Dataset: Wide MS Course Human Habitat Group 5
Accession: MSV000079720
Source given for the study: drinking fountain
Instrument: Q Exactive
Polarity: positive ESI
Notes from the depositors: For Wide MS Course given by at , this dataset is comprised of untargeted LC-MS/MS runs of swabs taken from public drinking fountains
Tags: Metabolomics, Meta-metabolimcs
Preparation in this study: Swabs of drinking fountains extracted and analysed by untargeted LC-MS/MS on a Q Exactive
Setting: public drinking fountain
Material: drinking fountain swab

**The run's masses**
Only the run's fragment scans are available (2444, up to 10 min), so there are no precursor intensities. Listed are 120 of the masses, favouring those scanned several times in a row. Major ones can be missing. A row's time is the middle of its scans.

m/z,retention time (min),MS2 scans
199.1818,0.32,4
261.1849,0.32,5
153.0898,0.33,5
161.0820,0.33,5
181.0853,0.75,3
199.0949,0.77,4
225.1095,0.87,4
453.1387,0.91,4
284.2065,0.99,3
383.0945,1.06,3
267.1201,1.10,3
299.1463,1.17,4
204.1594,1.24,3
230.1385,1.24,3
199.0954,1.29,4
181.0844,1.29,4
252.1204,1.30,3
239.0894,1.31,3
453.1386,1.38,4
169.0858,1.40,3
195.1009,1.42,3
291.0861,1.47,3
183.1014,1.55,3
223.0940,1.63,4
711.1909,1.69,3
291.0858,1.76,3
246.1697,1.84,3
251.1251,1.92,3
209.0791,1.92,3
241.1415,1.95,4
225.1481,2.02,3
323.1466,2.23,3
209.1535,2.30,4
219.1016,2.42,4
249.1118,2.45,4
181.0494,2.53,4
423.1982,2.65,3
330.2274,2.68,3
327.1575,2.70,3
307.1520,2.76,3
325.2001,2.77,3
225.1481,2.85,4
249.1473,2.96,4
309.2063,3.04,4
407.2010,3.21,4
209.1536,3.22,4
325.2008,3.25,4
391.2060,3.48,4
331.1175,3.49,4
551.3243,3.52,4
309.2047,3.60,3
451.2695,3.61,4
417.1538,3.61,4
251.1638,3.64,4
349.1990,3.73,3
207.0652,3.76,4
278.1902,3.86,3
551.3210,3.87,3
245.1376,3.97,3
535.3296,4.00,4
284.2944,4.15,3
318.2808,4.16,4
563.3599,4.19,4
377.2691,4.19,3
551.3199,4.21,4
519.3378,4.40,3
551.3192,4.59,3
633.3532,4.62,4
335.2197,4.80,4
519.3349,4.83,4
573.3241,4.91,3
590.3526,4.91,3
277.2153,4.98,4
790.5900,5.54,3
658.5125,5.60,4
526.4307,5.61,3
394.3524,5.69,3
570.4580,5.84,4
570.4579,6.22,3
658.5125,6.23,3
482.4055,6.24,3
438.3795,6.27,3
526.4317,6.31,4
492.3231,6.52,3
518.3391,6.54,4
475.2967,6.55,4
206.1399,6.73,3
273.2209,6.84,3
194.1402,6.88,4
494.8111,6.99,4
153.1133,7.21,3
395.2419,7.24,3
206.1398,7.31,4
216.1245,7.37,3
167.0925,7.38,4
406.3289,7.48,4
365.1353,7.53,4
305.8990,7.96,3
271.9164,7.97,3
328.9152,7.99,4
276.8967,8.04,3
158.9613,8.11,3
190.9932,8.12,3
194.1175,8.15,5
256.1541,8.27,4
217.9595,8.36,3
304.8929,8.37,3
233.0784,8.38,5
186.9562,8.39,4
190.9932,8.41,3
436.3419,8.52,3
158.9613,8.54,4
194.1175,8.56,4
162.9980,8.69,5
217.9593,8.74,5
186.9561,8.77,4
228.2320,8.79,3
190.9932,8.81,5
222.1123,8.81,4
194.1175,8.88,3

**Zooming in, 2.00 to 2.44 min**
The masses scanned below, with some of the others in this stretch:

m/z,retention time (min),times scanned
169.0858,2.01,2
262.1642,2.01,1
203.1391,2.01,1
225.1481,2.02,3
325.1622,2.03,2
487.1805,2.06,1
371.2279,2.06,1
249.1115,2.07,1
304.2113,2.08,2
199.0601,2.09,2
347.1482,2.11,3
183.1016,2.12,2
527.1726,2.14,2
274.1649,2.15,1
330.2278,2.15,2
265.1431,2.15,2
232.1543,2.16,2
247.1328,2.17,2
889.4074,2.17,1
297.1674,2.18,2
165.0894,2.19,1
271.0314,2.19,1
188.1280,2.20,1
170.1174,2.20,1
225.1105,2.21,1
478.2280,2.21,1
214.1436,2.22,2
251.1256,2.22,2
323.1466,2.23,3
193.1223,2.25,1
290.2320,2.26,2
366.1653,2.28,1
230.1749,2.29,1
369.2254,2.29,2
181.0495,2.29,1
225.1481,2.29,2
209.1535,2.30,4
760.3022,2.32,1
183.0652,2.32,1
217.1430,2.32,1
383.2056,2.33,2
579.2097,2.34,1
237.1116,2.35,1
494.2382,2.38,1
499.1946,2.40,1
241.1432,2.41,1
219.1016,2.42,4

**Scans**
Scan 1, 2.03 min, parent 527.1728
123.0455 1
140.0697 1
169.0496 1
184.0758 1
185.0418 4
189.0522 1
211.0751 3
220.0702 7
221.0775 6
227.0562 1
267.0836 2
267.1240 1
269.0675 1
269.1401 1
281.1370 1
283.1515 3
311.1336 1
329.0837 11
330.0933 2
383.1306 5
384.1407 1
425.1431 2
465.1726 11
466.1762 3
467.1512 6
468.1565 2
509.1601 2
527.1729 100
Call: Likely formula C22H32O13 ([M+Na]+, ion C22H32NaO13+).
Possible structures for C22H32O13 [M+Na]+ (probability): COc1cc(CCO)cc(OC)c1OC1OC(COC(=O)CC(C)(O)CC(=O)O)C(O)C(O)C1O (in silico) 0.10 | COc1cc(CC(O)CO)ccc1OC1OC(COC(=O)CC(C)(O)CC(=O)O)C(O)C(O)C1O (in silico) 0.04 | other 0.86
Peaks: 527.1729: precursor | 467.1512: C20H28NaO11+ (C2H4O2 lost) | 465.1726: C21H30NaO10+ (CH2O3 lost) | 383.1306: C16H24NaO9+ (C6H8O4 lost) | 329.0837: C12H18NaO9+ (C10H14O4 lost) | 311.1336: C12H23O9+ | 283.1515: C13H24NaO5+ | 281.1370: C13H22NaO5+ | 267.0836: C11H16NaO6+ | 221.0775: C10H14NaO4+ | 220.0702: C10H13NaO4+• | 211.0751: C14H11O2+ | 189.0522: C9H10NaO3+ | 185.0418: C6H10NaO5+ | 169.0496: C8H9O4+

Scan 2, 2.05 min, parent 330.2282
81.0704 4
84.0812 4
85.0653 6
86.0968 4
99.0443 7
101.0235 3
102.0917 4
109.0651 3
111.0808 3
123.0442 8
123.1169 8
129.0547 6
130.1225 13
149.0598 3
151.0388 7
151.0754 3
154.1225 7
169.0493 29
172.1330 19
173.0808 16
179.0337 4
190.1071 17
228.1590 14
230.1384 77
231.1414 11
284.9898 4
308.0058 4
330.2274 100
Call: Ion formula probably C17H32NO5+. This scan alone may not settle the call.
Possible structures for C17H31NO5 [M+H]+ (probability): CCOC(=O)CCC(=O)OC1CC(C)(C)N(CCO)C(C)(C)C1 (in silico) 0.11 | other 0.89
Peaks: 330.2274: precursor | 230.1384: C11H20NO4+ (C6H12O lost) | 228.1590: C12H22NO3+ (C5H10O2 lost) | 190.1071: C8H16NO4+ (C9H16O lost) | 173.0808: C8H13O4+ (C9H19NO lost) | 172.1330: C9H18NO2+ (C8H14O3 lost) | 169.0493: C8H9O4+ | 154.1225: C9H16NO+ (C8H16O4 lost) | 151.0754: C9H11O2+ | 151.0388: C8H7O3+ | 149.0598: C9H9O2+ | 130.1225: C7H16NO+ | 129.0547: C6H9O3+ | 123.1169: C9H15+ | 123.0442: C7H7O2+ | 109.0651: C7H9O+ | 102.0917: C5H12NO+ | 101.0235: C4H5O3+ | 99.0443: C5H7O2+ | 86.0968: C5H12N+ | 85.0653: C5H9O+ | 84.0812: C5H10N+ | 81.0704: C6H9+

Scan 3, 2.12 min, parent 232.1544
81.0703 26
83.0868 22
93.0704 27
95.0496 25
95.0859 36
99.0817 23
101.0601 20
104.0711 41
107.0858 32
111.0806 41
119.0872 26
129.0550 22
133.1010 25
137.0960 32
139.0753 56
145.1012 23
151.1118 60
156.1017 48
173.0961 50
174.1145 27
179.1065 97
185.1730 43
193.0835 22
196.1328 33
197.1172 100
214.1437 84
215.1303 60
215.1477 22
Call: Composition C11H22NO4+; not identified further.
Peaks: 214.1437: C11H20NO3+ (H2O lost) | 197.1172: C11H17O3+ (H2O + NH3 lost) | 196.1328: C11H18NO2+ (2 H2O lost) | 179.1065: C11H15O2+ (2 H2O + NH3 lost) | 156.1017: C8H14NO2+ (C3H8O2 lost) | 151.1118: C10H15O+ | 139.0753: C8H11O2+ | 137.0960: C9H13O+ | 133.1010: C10H13+ | 129.0550: C6H9O3+ (C5H13NO lost) | 111.0806: C7H11O+ (C4H11NO3 lost) | 107.0858: C8H11+ | 101.0601: C5H9O2+ (C6H13NO2 lost) | 95.0859: C7H11+ (C4H11NO4 lost) | 95.0496: C6H7O+ | 93.0704: C7H9+ | 81.0703: C6H9+ (C5H13NO4 lost)

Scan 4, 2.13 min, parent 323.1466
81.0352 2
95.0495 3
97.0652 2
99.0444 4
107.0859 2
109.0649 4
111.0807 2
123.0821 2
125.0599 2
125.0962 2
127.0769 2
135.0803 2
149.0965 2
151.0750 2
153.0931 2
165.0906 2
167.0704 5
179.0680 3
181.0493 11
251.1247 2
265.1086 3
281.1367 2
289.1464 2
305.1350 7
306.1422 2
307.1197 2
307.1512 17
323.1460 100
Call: Ion formula probably C15H24NaO6+. This scan alone may not settle the call.
Peaks: 323.1460: precursor | 305.1350: C15H22NaO5+ (H2O lost) | 281.1367: C13H22NaO5+ (C2H2O lost) | 251.1247: C12H20NaO4+ (C3H4O2 lost) | 181.0493: C9H9O4+ | 179.0680: C8H12NaO3+ (C7H12O3 lost) | 167.0704: C9H11O3+ (C6H13NaO3 lost) | 165.0906: C10H13O2+ (C5H11NaO4 lost) | 151.0750: C9H11O2+ (C6H13NaO4 lost) | 125.0599: C7H9O2+ (C8H15NaO4 lost) | 111.0807: C7H11O+ | 109.0649: C7H9O+ | 107.0859: C8H11+ | 99.0444: C5H7O2+ | 97.0652: C6H9O+ | 95.0495: C6H7O+

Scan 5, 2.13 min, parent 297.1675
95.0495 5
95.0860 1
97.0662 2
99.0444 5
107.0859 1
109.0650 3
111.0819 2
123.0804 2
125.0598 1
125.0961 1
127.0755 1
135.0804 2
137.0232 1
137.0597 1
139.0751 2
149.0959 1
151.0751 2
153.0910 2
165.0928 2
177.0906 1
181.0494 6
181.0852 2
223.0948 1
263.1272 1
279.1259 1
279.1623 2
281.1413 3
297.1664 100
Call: Ion formula probably C14H26NaO5+.
Peaks: 297.1664: precursor | 223.0948: C10H16NaO4+ (C4H10O lost) | 177.0906: C11H13O2+ | 153.0910: C9H13O2+ | 151.0751: C9H11O2+ | 139.0751: C8H11O2+ | 137.0597: C8H9O2+ | 127.0755: C7H11O2+ (C7H15NaO3 lost) | 125.0598: C7H9O2+ | 109.0650: C7H9O+ | 107.0859: C8H11+ | 99.0444: C5H7O2+ (C9H19NaO3 lost) | 95.0860: C7H11+ | 95.0495: C6H7O+

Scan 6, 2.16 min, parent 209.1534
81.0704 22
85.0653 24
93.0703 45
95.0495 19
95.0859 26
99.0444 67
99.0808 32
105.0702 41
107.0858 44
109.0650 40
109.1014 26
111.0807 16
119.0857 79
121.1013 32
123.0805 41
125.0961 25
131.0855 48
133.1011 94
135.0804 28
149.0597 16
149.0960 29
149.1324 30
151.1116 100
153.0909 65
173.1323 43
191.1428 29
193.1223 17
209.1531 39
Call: Composition C13H21O2+; not identified further.
Peaks: 209.1531: precursor | 193.1223: C12H17O2+ (CH4 lost) | 191.1428: C13H19O+ (H2O lost) | 173.1323: C13H17+ (2 H2O lost) | 153.0909: C9H13O2+ (C4H8 lost) | 151.1116: C10H15O+ (C3H6O lost) | 149.1324: C11H17+ (C2H4O2 lost) | 133.1011: C10H13+ (C3H8O2 lost) | 131.0855: C10H11+ | 119.0857: C9H11+ (C4H10O2 lost) | 111.0807: C7H11O+ (C6H10O lost) | 109.1014: C8H13+ (C5H8O2 lost) | 109.0650: C7H9O+ (C6H12O lost) | 107.0858: C8H11+ (C5H10O2 lost) | 105.0702: C8H9+ (C5H12O2 lost) | 99.0808: C6H11O+ (C7H10O lost) | 99.0444: C5H7O2+ (C8H14 lost) | 95.0859: C7H11+ (C6H10O2 lost) | 95.0495: C6H7O+ (C7H14O lost) | 93.0703: C7H9+ (C6H12O2 lost) | 85.0653: C5H9O+ (C8H12O lost) | 81.0704: C6H9+ (C7H12O2 lost)

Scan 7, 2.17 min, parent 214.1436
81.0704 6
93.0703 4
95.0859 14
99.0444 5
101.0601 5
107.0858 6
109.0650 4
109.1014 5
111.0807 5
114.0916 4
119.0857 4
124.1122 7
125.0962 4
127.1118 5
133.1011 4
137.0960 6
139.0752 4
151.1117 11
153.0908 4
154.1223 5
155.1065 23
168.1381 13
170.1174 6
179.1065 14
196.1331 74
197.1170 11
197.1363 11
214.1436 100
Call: Composition C11H20NO3+; not identified further.
Peaks: 214.1436: precursor | 197.1170: C11H17O3+ (NH3 lost) | 196.1331: C11H18NO2+ (H2O lost) | 179.1065: C11H15O2+ (H2O + NH3 lost) | 170.1174: C9H16NO2+ (C2H4O lost) | 168.1381: C10H18NO+ (CH2O2 lost) | 155.1065: C9H15O2+ (C2H5NO lost) | 154.1223: C9H16NO+ (C2H4O2 lost) | 153.0908: C9H13O2+ (C2H7NO lost) | 151.1117: C10H15O+ (CH5NO2 lost) | 139.0752: C8H11O2+ (C3H9NO lost) | 137.0960: C9H13O+ (C2H7NO2 lost) | 133.1011: C10H13+ | 127.1118: C8H15O+ (C3H5NO2 lost) | 124.1122: C8H14N+ (C3H6O3 lost) | 119.0857: C9H11+ | 114.0916: C6H12NO+ (C5H8O2 lost) | 111.0807: C7H11O+ (C4H9NO2 lost) | 109.1014: C8H13+ (C3H7NO3 lost) | 109.0650: C7H9O+ (C4H11NO2 lost) | 107.0858: C8H11+ (C3H9NO3 lost) | 101.0601: C5H9O2+ (C6H11NO lost) | 99.0444: C5H7O2+ (C6H13NO lost) | 95.0859: C7H11+ (C4H9NO3 lost) | 93.0703: C7H9+ (C4H11NO3 lost) | 81.0704: C6H9+ (C5H11NO3 lost)

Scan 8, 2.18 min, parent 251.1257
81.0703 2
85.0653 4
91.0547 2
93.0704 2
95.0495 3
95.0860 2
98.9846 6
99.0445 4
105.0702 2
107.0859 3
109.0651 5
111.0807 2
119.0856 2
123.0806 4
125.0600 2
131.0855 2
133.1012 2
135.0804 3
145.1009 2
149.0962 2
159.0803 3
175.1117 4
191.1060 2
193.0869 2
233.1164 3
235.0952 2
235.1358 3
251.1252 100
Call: Ion formula probably C12H20NaO4+. Another ion of the same compound would help confirm this.
Peaks: 251.1252: precursor | 191.1060: C12H15O2+ | 175.1117: C12H15O+ | 159.0803: C11H11O+ | 145.1009: C11H13+ | 133.1012: C10H13+ | 131.0855: C10H11+ | 125.0600: C7H9O2+ (C5H11NaO2 lost) | 119.0856: C9H11+ | 111.0807: C7H11O+ (C5H9NaO3 lost) | 109.0651: C7H9O+ (C5H11NaO3 lost) | 107.0859: C8H11+ (C4H9NaO4 lost) | 105.0702: C8H9+ | 99.0445: C5H7O2+ (C7H13NaO2 lost) | 95.0860: C7H11+ (C5H9NaO4 lost) | 95.0495: C6H7O+ (C6H13NaO3 lost) | 93.0704: C7H9+ (C5H11NaO4 lost) | 91.0547: C7H7+ | 85.0653: C5H9O+ (C7H11NaO3 lost) | 81.0703: C6H9+ (C6H11NaO4 lost)

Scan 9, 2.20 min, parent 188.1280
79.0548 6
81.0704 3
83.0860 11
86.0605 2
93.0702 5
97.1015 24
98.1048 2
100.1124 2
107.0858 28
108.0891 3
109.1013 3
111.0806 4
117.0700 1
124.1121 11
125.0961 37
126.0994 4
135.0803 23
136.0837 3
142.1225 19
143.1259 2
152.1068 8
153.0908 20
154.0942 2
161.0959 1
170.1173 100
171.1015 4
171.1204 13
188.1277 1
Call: [M+H]+ of C9H17NO3; best candidate, uncertain: 9-amino-9-oxononanoic acid, NC(=O)CCCCCCCC(=O)O.
Possible structures for C9H17NO3 [M+H]+ (probability): 9-amino-9-oxononanoic acid, NC(=O)CCCCCCCC(=O)O 0.53 | 8-amino-7-oxononanoic acid, CC(N)C(=O)CCCCCC(=O)O 0.07 | 8-amino-2-methyl-8-oxooctanoic acid, CC(CCCCCC(N)=O)C(=O)O 0.05 | other 0.35
Peaks: 188.1277: precursor | 170.1173: C9H16NO2+ (H2O lost) | 153.0908: C9H13O2+ (H2O + NH3 lost) | 152.1068: C9H14NO+ (2 H2O lost) | 142.1225: C8H16NO+ (CH2O2 lost) | 124.1121: C8H14N+ (CH2O2 + H2O lost) | 107.0858: C8H11+ | 97.1015: C7H13+ (C2H5NO3 lost) | 93.0702: C7H9+ | 83.0860: C6H11+ (C3H7NO3 lost) | 79.0548: C6H7+

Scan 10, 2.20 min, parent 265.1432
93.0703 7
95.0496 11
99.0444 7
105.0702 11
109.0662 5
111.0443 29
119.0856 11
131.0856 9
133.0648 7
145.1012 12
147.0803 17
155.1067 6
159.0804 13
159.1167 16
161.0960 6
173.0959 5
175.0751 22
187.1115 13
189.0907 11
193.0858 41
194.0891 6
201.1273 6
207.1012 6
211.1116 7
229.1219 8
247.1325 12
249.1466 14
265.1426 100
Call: Composition C15H21O4+; not identified further.
Peaks: 265.1426: precursor | 247.1325: C15H19O3+ (H2O lost) | 229.1219: C15H17O2+ (2 H2O lost) | 211.1116: C15H15O+ (3 H2O lost) | 207.1012: C12H15O3+ (C3H6O lost) | 201.1273: C14H17O+ (CH2O2 + H2O lost) | 193.0858: C11H13O3+ (C4H8O lost) | 189.0907: C12H13O2+ (C3H8O2 lost) | 187.1115: C13H15O+ (C2H6O3 lost) | 175.0751: C11H11O2+ (C4H10O2 lost) | 173.0959: C12H13O+ (C3H8O3 lost) | 161.0960: C11H13O+ (C4H8O3 lost) | 159.1167: C12H15+ (C3H6O4 lost) | 159.0804: C11H11O+ (C4H10O3 lost) | 155.1067: C9H15O2+ (C6H6O2 lost) | 147.0803: C10H11O+ (C5H10O3 lost) | 145.1012: C11H13+ (C4H8O4 lost) | 133.0648: C9H9O+ (C6H12O3 lost) | 131.0856: C10H11+ (C5H10O4 lost) | 119.0856: C9H11+ (C6H10O4 lost) | 111.0443: C6H7O2+ (C9H14O2 lost) | 105.0702: C8H9+ (C7H12O4 lost) | 99.0444: C5H7O2+ (C10H14O2 lost) | 95.0496: C6H7O+ (C9H14O3 lost) | 93.0703: C7H9+ (C8H12O4 lost)

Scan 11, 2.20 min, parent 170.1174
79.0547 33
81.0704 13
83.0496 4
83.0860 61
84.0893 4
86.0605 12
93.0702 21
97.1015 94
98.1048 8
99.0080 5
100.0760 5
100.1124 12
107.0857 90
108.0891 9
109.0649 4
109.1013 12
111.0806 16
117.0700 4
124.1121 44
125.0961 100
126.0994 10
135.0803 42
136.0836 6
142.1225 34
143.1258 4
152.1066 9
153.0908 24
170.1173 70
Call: Comes out with scan 9, and together they fit one molecule, C9H17NO3, as [M+H]+ there and [M+H-H2O]+ here. The ion is then C9H16NO2+.
Peaks: 170.1173: precursor | 153.0908: C9H13O2+ (NH3 lost) | 152.1066: C9H14NO+ (H2O lost) | 142.1225: C8H16NO+ (CO lost) | 124.1121: C8H14N+ (CH2O2 lost) | 117.0700: C9H9+ (2 H2O + NH3 lost) | 111.0806: C7H11O+ (C2H5NO lost) | 109.1013: C8H13+ (CH3NO2 lost) | 107.0857: C8H11+ (CH5NO2 lost) | 100.1124: C6H14N+ (C3H2O2 lost) | 100.0760: C5H10NO+ (C4H6O lost) | 97.1015: C7H13+ (C2H3NO2 lost) | 93.0702: C7H9+ (C2H7NO2 lost) | 86.0605: C4H8NO+ (C5H8O lost) | 83.0860: C6H11+ (C3H5NO2 lost) | 81.0704: C6H9+ (C3H7NO2 lost) | 79.0547: C6H7+ (C3H9NO2 lost)

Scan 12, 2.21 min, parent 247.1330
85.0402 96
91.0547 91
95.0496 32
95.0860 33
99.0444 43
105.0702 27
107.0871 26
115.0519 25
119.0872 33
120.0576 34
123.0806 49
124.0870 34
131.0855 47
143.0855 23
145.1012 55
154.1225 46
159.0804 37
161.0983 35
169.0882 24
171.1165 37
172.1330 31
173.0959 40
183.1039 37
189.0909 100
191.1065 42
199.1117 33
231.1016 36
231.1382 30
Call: Composition C15H19O3+; not identified further.
Peaks: 231.1016: C14H15O3+ (CH4 lost) | 199.1117: C14H15O+ (CH4O2 lost) | 191.1065: C12H15O2+ (C3H4O lost) | 189.0909: C12H13O2+ (C3H6O lost) | 173.0959: C12H13O+ (C3H6O2 lost) | 171.1165: C13H15+ (C2H4O3 lost) | 159.0804: C11H11O+ (C4H8O2 lost) | 145.1012: C11H13+ (C4H6O3 lost) | 143.0855: C11H11+ (C4H8O3 lost) | 131.0855: C10H11+ (C5H8O3 lost) | 120.0576: C8H8O+• | 105.0702: C8H9+ (C7H10O3 lost) | 99.0444: C5H7O2+ (C10H12O lost) | 95.0860: C7H11+ (C8H8O3 lost) | 95.0496: C6H7O+ (C9H12O2 lost) | 91.0547: C7H7+ (C8H12O3 lost)

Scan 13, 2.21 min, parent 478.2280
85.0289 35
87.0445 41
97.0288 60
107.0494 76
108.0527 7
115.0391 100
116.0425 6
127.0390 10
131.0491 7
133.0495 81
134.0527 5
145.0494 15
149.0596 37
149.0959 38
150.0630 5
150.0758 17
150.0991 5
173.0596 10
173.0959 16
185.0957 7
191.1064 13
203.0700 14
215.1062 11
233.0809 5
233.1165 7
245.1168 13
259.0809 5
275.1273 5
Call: [M+NH4]+ of C21H32O11; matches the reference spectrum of CC(CCc1ccc(O)cc1)OC1OC(COC2OCC(O)(CO)C2O)C(O)C(O)C1O. Regioisomers cannot be ruled out by MS2.
Peaks: 259.0809: C11H15O7+ | 245.1168: C15H17O3+ | 233.1165: C14H17O3+ | 233.0809: C13H13O4+ | 215.1062: C14H15O2+ | 203.0700: C12H11O3+ | 191.1064: C12H15O2+ | 185.0957: C13H13O+ | 173.0959: C12H13O+ | 173.0596: C11H9O2+ | 150.0758: C5H12NO4+ | 149.0596: C9H9O2+ | 145.0494: C6H9O4+ | 133.0495: C5H9O4+ | 131.0491: C9H7O+ | 127.0390: C6H7O3+ | 115.0391: C5H7O3+ | 107.0494: C7H7O+ | 97.0288: C5H5O2+ | 87.0445: C4H7O2+ | 85.0289: C4H5O2+

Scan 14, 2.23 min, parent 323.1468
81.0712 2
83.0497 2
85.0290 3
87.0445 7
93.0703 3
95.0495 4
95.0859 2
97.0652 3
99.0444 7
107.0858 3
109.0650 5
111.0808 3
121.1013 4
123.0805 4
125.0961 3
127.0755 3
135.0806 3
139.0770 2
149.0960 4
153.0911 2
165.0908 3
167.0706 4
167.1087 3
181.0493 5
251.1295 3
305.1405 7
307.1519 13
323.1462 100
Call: Ion formula probably C15H24NaO6+. This scan alone may not settle the call.
Peaks: 323.1462: precursor | 181.0493: C9H9O4+ | 167.0706: C9H11O3+ (C6H13NaO3 lost) | 165.0908: C10H13O2+ (C5H11NaO4 lost) | 153.0911: C9H13O2+ (C6H11NaO4 lost) | 127.0755: C7H11O2+ (C8H13NaO4 lost) | 111.0808: C7H11O+ | 109.0650: C7H9O+ | 107.0858: C8H11+ | 99.0444: C5H7O2+ | 97.0652: C6H9O+ | 95.0859: C7H11+ | 95.0495: C6H7O+ | 93.0703: C7H9+ | 87.0445: C4H7O2+ | 85.0290: C4H5O2+ | 83.0497: C5H7O+

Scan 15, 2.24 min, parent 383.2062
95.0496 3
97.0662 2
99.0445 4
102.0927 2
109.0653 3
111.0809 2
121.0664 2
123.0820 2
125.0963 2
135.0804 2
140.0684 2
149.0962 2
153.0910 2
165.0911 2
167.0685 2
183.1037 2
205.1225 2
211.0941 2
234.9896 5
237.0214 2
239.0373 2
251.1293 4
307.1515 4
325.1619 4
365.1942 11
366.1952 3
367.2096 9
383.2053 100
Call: Ion formula probably C20H31O7+. This scan alone may not settle the call.

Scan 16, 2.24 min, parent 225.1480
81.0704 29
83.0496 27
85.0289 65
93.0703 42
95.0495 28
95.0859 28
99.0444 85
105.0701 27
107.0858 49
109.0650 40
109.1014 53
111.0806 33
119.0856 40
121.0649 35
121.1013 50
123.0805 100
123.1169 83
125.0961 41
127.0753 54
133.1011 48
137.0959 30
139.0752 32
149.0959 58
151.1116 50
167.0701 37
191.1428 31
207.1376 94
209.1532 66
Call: Composition C13H21O3+; not identified further.
Peaks: 207.1376: C13H19O2+ (H2O lost) | 167.0701: C9H11O3+ (C4H10 lost) | 151.1116: C10H15O+ (C3H6O2 lost) | 139.0752: C8H11O2+ (C5H10O lost) | 137.0959: C9H13O+ (C4H8O2 lost) | 133.1011: C10H13+ (C3H8O3 lost) | 127.0753: C7H11O2+ (C6H10O lost) | 123.1169: C9H15+ (C4H6O3 lost) | 121.0649: C8H9O+ (C5H12O2 lost) | 119.0856: C9H11+ (C4H10O3 lost) | 111.0806: C7H11O+ (C6H10O2 lost) | 109.1014: C8H13+ (C5H8O3 lost) | 109.0650: C7H9O+ (C6H12O2 lost) | 107.0858: C8H11+ (C5H10O3 lost) | 105.0701: C8H9+ (C5H12O3 lost) | 99.0444: C5H7O2+ (C8H14O lost) | 95.0859: C7H11+ (C6H10O3 lost) | 95.0495: C6H7O+ (C7H14O2 lost) | 93.0703: C7H9+ (C6H12O3 lost) | 85.0289: C4H5O2+ (C9H16O lost) | 83.0496: C5H7O+ (C8H14O2 lost) | 81.0704: C6H9+ (C7H12O3 lost)

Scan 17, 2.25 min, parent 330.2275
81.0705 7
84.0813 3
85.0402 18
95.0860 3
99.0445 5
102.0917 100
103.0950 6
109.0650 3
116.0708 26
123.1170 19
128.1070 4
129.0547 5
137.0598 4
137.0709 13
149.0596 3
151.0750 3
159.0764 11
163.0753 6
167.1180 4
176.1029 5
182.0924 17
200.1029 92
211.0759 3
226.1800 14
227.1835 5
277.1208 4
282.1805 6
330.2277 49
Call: Likely formula C17H31NO5 ([M+H]+, ion C17H32NO5+). Class: Fatty Acyls. This scan alone may not settle the call.
Possible structures for C17H31NO5 [M+H]+ (probability): CCOC(=O)CCC(=O)OC1CC(C)(C)N(CCO)C(C)(C)C1 (in silico) 0.16 | CCOC(=O)CCC(=O)OC(C)N1C(C)(C)CC(O)CC1(C)C 0.03 | other 0.81
Peaks: 330.2277: precursor | 226.1800: C13H24NO2+ (C4H8O3 lost) | 163.0753: C10H11O2+ | 137.0598: C8H9O2+ | 129.0547: C6H9O3+ | 128.1070: C7H14NO+ | 123.1170: C9H15+ | 116.0708: C5H10NO2+ | 102.0917: C5H12NO+ | 99.0445: C5H7O2+ | 81.0705: C6H9+

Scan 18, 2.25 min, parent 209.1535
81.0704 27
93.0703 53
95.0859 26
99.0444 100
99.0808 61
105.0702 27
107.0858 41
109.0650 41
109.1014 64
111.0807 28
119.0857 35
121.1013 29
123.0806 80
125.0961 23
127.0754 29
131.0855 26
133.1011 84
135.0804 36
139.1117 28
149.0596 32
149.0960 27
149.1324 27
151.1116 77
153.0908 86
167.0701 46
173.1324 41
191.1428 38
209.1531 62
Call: Formula only (level 4): ion C13H21O2+; adduct uncertain.
Peaks: 209.1531: precursor | 191.1428: C13H19O+ (H2O lost) | 173.1324: C13H17+ (2 H2O lost) | 153.0908: C9H13O2+ (C4H8 lost) | 151.1116: C10H15O+ (C3H6O lost) | 149.1324: C11H17+ (C2H4O2 lost) | 139.1117: C9H15O+ (C4H6O lost) | 133.1011: C10H13+ (C3H8O2 lost) | 131.0855: C10H11+ | 127.0754: C7H11O2+ (C6H10 lost) | 119.0857: C9H11+ (C4H10O2 lost) | 111.0807: C7H11O+ (C6H10O lost) | 109.1014: C8H13+ (C5H8O2 lost) | 109.0650: C7H9O+ (C6H12O lost) | 107.0858: C8H11+ (C5H10O2 lost) | 105.0702: C8H9+ (C5H12O2 lost) | 99.0808: C6H11O+ (C7H10O lost) | 99.0444: C5H7O2+ (C8H14 lost) | 95.0859: C7H11+ (C6H10O2 lost) | 93.0703: C7H9+ (C6H12O2 lost) | 81.0704: C6H9+ (C7H12O2 lost)

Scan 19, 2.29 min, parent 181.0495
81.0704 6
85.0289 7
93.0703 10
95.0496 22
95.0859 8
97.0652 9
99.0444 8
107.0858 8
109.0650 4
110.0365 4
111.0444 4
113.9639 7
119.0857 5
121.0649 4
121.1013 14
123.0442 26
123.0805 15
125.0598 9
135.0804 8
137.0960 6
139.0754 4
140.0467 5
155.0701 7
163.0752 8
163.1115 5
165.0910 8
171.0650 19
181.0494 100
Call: Composition C9H9O4+; not identified further. May be an in-source fragment.

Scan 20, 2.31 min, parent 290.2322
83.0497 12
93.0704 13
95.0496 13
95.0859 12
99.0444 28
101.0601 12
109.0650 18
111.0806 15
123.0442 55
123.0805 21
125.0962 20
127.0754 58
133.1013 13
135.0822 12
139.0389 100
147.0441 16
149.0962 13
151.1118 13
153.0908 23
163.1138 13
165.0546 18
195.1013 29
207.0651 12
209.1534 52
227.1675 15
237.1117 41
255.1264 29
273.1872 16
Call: Ion formula probably C15H32NO4+. This scan alone may not settle the call.
Peaks: 209.1534: C13H21O2+ | 153.0908: C9H13O2+ | 151.1118: C10H15O+ | 133.1013: C10H13+ | 127.0754: C7H11O2+ | 123.0442: C7H7O2+ | 111.0806: C7H11O+ | 109.0650: C7H9O+ | 101.0601: C5H9O2+ (C10H23NO2 lost) | 99.0444: C5H7O2+ | 95.0859: C7H11+ | 95.0496: C6H7O+ | 93.0704: C7H9+ | 83.0497: C5H7O+

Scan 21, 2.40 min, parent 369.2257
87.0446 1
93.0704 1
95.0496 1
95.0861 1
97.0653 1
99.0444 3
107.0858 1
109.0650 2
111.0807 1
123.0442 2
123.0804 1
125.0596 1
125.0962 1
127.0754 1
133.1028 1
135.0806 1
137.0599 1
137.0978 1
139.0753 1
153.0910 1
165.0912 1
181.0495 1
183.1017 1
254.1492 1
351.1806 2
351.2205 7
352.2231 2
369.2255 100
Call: Ion formula probably C20H33O6+. This scan alone may not settle the call.
Possible structures for C20H32O6 [M+H]+ (probability): Picronolide, CCC1OC(=O)C(C)C(=O)C(C)C(O)C(C)CC(C)C(=O)C=CC1(C)O 0.07 | C=C1C(=O)OC2(C)CCC1CC(O)C1(C)CCC(O1)C(C)(O)CCC2O 0.03 | CCC1OC(=O)C(C)C(=O)C(C)C(O)C(C)(O)CC(C)C(=O)C=CC1C 0.03 | other 0.87
Peaks: 369.2255: precursor | 183.1017: C10H15O3+ (C10H18O3 lost) | 181.0495: C9H9O4+ (C11H24O2 lost) | 165.0912: C10H13O2+ | 153.0910: C9H13O2+ | 139.0753: C8H11O2+ | 137.0599: C8H9O2+ | 127.0754: C7H11O2+ | 125.0596: C7H9O2+ | 123.0442: C7H7O2+ | 111.0807: C7H11O+ | 109.0650: C7H9O+ | 107.0858: C8H11+ | 99.0444: C5H7O2+ | 97.0653: C6H9O+ | 95.0861: C7H11+ | 95.0496: C6H7O+ | 93.0704: C7H9+ | 87.0446: C4H7O2+

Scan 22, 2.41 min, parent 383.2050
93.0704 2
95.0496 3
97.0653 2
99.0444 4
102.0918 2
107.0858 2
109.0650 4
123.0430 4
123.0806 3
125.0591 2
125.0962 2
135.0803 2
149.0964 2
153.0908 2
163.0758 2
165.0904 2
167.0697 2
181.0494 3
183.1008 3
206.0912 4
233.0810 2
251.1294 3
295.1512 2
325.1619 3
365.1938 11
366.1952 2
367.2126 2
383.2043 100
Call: Likely formula C18H32O7 ([M+Na]+, ion C18H32NaO7+). This scan alone may not settle the call.
Peaks: 383.2043: precursor | 365.1938: C18H30NaO6+ (H2O lost) | 325.1619: C15H26NaO6+ (C3H6O lost) | 295.1512: C14H24NaO5+ (C4H8O2 lost) | 183.1008: C10H15O3+ | 181.0494: C9H9O4+ | 167.0697: C9H11O3+ | 165.0904: C10H13O2+ | 163.0758: C10H11O2+ | 153.0908: C9H13O2+ | 125.0591: C7H9O2+ | 109.0650: C7H9O+ | 107.0858: C8H11+ | 99.0444: C5H7O2+ | 97.0653: C6H9O+ | 95.0496: C6H7O+ | 93.0704: C7H9+

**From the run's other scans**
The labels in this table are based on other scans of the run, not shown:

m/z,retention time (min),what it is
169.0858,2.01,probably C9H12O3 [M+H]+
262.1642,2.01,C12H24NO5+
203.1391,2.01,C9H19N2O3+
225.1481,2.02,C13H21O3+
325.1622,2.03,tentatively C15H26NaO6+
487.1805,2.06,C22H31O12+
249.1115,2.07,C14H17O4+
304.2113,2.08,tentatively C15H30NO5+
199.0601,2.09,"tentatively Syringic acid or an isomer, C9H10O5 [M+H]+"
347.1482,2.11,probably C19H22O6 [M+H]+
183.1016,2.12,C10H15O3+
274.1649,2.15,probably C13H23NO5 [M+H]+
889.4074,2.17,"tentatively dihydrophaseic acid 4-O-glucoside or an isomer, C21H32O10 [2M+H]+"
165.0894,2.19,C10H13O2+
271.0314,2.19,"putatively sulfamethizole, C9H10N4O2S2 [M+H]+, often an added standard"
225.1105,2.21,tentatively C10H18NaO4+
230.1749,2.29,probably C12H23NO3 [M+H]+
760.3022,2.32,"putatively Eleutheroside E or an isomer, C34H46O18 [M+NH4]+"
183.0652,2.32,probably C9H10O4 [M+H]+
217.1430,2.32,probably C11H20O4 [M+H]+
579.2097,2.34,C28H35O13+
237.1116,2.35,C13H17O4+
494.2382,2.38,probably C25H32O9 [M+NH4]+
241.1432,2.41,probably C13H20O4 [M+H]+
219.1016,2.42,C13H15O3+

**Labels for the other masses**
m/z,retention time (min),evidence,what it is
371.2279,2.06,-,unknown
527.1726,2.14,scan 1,probably C22H32O13 [M+Na]+
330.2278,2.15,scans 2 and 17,probably C17H31NO5 [M+H]+
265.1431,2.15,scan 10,C15H21O4+
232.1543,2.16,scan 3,C11H22NO4+
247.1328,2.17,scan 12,C15H19O3+
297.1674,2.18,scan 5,tentatively C14H26NaO5+
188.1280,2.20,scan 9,"tentatively 9-amino-9-oxononanoic acid, C9H17NO3 [M+H]+"
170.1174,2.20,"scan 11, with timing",probably [M+H-H2O]+ of the molecule that gives 188.1280 (tentatively 9-amino-9-oxononanoic acid)
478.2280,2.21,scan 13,"putatively CC(CCc1ccc(O)cc1)OC1OC(COC2OCC(O)(CO)C2O)C(O)C(O)C1O or an isomer, C21H32O11 [M+NH4]+"
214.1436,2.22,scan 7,C11H20NO3+
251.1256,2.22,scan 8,tentatively C12H20NaO4+
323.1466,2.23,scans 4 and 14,tentatively C15H24NaO6+
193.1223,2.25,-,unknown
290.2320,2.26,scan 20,tentatively C15H32NO4+
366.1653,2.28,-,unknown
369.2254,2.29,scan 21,tentatively C20H33O6+
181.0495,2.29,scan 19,probably C9H9O4+
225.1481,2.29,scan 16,C13H21O3+
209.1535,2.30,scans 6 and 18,C13H21O2+
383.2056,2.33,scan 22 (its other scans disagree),probably C18H32O7 [M+Na]+
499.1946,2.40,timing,probably [M+Na]+ of the molecule that gives 494.2382 (C25H32O9)

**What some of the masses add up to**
- At 2.20 min, 2 masses probably come from one molecule, tentatively 9-amino-9-oxononanoic acid (C9H17NO3): 188.1280 [M+H]+ and 170.1174 [M+H-H2O]+.
- At 2.38 min, 2 masses probably come from one molecule, C25H32O9: 494.2382 [M+NH4]+ and 499.1946 [M+Na]+.